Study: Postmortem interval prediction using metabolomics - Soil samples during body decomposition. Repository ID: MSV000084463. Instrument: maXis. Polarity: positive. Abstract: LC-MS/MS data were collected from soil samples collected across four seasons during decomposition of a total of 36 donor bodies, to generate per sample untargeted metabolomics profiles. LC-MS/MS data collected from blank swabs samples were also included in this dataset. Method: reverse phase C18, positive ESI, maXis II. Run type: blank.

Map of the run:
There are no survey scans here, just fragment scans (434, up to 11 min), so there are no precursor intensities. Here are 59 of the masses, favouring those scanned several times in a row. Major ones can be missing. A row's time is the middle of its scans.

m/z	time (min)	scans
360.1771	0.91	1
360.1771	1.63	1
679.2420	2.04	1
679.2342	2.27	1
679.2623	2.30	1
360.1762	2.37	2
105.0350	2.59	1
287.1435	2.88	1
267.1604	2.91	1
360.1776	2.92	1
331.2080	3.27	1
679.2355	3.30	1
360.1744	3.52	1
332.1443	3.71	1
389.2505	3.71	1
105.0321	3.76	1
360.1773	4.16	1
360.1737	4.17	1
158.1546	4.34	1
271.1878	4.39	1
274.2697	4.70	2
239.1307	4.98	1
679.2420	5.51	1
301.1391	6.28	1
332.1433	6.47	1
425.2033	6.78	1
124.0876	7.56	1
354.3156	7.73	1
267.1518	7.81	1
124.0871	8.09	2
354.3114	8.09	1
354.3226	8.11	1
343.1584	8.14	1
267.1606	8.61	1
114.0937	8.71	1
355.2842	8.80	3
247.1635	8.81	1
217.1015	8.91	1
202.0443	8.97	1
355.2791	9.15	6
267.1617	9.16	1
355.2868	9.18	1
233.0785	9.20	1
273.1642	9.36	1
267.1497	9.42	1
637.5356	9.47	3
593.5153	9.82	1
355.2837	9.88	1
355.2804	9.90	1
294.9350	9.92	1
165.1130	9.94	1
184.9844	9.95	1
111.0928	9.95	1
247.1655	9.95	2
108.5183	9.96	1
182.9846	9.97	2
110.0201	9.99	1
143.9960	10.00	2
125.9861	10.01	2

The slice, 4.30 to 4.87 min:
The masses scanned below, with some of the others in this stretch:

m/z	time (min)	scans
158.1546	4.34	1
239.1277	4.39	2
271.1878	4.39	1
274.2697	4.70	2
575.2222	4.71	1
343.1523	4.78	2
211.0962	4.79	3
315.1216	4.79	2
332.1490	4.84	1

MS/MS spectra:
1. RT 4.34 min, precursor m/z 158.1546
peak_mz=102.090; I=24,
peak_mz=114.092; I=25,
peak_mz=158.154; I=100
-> C9H20NO+; most likely C9H19NO as [M+H]+. No structure assigned. A better scan would help confirm this.
Annotated peaks:
- 102.090: C5H12NO+ (loss of C4H8)
- 114.092: C6H12NO+ (loss of C3H8)
- 158.154: precursor

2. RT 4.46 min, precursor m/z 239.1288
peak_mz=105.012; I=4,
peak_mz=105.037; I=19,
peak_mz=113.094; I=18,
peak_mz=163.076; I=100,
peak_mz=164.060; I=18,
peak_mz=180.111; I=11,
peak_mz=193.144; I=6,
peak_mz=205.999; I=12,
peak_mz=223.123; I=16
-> C13H19O4+; most likely C13H18O4 as [M+H]+. No structure assigned. A better scan would help confirm this.
Annotated peaks:
- 163.076: C10H11O2+ (loss of C3H8O2)

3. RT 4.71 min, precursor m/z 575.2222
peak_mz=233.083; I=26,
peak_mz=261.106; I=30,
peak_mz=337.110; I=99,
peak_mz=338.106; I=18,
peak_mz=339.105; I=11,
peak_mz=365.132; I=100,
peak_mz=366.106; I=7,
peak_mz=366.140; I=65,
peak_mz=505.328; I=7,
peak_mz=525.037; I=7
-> C31H36NaO9+; most likely C31H36O9 as [M+Na]+. No structure assigned.
Annotated peaks:
- 233.083: C13H13O4+
- 337.110: C20H17O5+
- 365.132: C20H22NaO5+

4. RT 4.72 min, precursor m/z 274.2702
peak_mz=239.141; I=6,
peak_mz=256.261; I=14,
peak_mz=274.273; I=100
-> The ion is C16H36NO2+. A better scan would help confirm this.
Ranked candidates for C16H32O2 [M+NH4]+:
- 0.28 Palmitic acid, CCCCCCCCCCCCCCCC(=O)O
- 0.72 none of these
Annotated peaks:
- 256.261: C16H34NO+ (loss of H2O)
- 274.273: precursor

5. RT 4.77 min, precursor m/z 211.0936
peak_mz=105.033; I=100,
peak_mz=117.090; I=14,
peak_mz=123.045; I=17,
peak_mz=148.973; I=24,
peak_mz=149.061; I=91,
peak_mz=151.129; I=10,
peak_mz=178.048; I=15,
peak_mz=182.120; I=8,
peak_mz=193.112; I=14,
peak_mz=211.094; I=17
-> Tentatively 2-(2-Hydroxyethoxy)ethyl benzoate, O=C(OCCOCCO)c1ccccc1 or a related isomer (C11H14O4, [M+H]+). Class: Benzene and substituted derivatives.
Ranked candidates for C11H14O4 [M+H]+:
- 0.40 2-(2-Hydroxyethoxy)ethyl benzoate, O=C(OCCOCCO)c1ccccc1
- 0.60 none of these
Annotated peaks:
- 105.033: C7H5O+
- 123.045: C7H7O2+ (loss of C4H8O2)
- 149.061: C9H9O2+ (loss of C2H6O2)
- 211.094: precursor

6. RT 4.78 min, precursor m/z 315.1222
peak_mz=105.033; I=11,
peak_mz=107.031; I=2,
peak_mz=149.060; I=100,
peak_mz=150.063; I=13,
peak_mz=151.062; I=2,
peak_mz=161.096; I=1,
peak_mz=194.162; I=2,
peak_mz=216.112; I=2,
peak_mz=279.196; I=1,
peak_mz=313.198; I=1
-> [M+H]+ of C18H18O5, probably Diethylene glycol dibenzoate, O=C(OCCOCCOC(=O)c1ccccc1)c1ccccc1.
Ranked candidates for C18H18O5 [M+H]+:
- 0.74 Diethylene glycol dibenzoate, O=C(OCCOCCOC(=O)c1ccccc1)c1ccccc1
- 0.26 none of these
Annotated peaks:
- 105.033: C7H5O+ benzoyl
- 149.060: C9H9O2+

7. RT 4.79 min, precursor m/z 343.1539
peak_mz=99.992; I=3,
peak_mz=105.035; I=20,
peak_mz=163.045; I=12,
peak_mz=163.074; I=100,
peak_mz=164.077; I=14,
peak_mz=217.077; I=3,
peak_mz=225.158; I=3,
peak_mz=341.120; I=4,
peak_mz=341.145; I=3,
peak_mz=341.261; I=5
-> [M+H]+ of C20H22O5; best candidate, uncertain: Di(propylene glycol) dibenzoate, CC(COCC(C)OC(=O)c1ccccc1)OC(=O)c1ccccc1. A better scan would help confirm this.
Ranked candidates for C20H22O5 [M+H]+:
- 0.56 Di(propylene glycol) dibenzoate, CC(COCC(C)OC(=O)c1ccccc1)OC(=O)c1ccccc1
- 0.08 2-(2-benzoyloxypropoxy)propyl benzoate, CC(COC(=O)c1ccccc1)OCC(C)OC(=O)c1ccccc1
- 0.06 3-(3-benzoyloxypropoxy)propyl benzoate, O=C(OCCCOCCCOC(=O)c1ccccc1)c1ccccc1
- 0.30 none of these
Annotated peaks:
- 105.035: C7H5O+
- 163.074: C10H11O2+

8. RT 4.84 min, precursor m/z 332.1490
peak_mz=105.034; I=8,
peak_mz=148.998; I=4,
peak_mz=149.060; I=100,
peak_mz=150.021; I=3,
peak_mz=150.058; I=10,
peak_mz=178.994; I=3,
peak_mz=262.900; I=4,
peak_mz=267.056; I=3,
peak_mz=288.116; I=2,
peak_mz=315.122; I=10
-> C18H22NO5+; most likely C18H18O5 as [M+NH4]+. No structure assigned. A better scan would help confirm this.
Ranked candidates for C18H18O5 [M+NH4]+:
- 0.32 Diethylene glycol dibenzoate, O=C(OCCOCCOC(=O)c1ccccc1)c1ccccc1
- 0.68 none of these
Annotated peaks:
- 105.034: C7H5O+
- 149.060: C9H9O2+
- 315.122: C18H19O5+ (loss of NH3)

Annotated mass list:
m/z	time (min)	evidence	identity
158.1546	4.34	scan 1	probably C9H19NO [M+H]+
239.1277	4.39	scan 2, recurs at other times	probably C13H18O4 [M+H]+ (perhaps background, or a peak's tail)
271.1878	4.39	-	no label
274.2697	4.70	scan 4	probably C16H36NO2+
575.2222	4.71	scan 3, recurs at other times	probably C31H36O9 [M+Na]+ (perhaps background, or a peak's tail)
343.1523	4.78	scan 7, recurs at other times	tentatively Di(propylene glycol) dibenzoate, C20H22O5 [M+H]+, usually a lab contaminant (perhaps background, or a peak's tail)
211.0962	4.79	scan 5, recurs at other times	tentatively 2-(2-Hydroxyethoxy)ethyl benzoate or an isomer, C11H14O4 [M+H]+, usually a lab contaminant (perhaps background, or a peak's tail)
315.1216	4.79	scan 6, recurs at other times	likely Diethylene glycol dibenzoate, C18H18O5 [M+H]+, usually a lab contaminant (perhaps background, or a peak's tail)
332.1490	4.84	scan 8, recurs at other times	probably C18H18O5 [M+NH4]+ (perhaps background, or a peak's tail)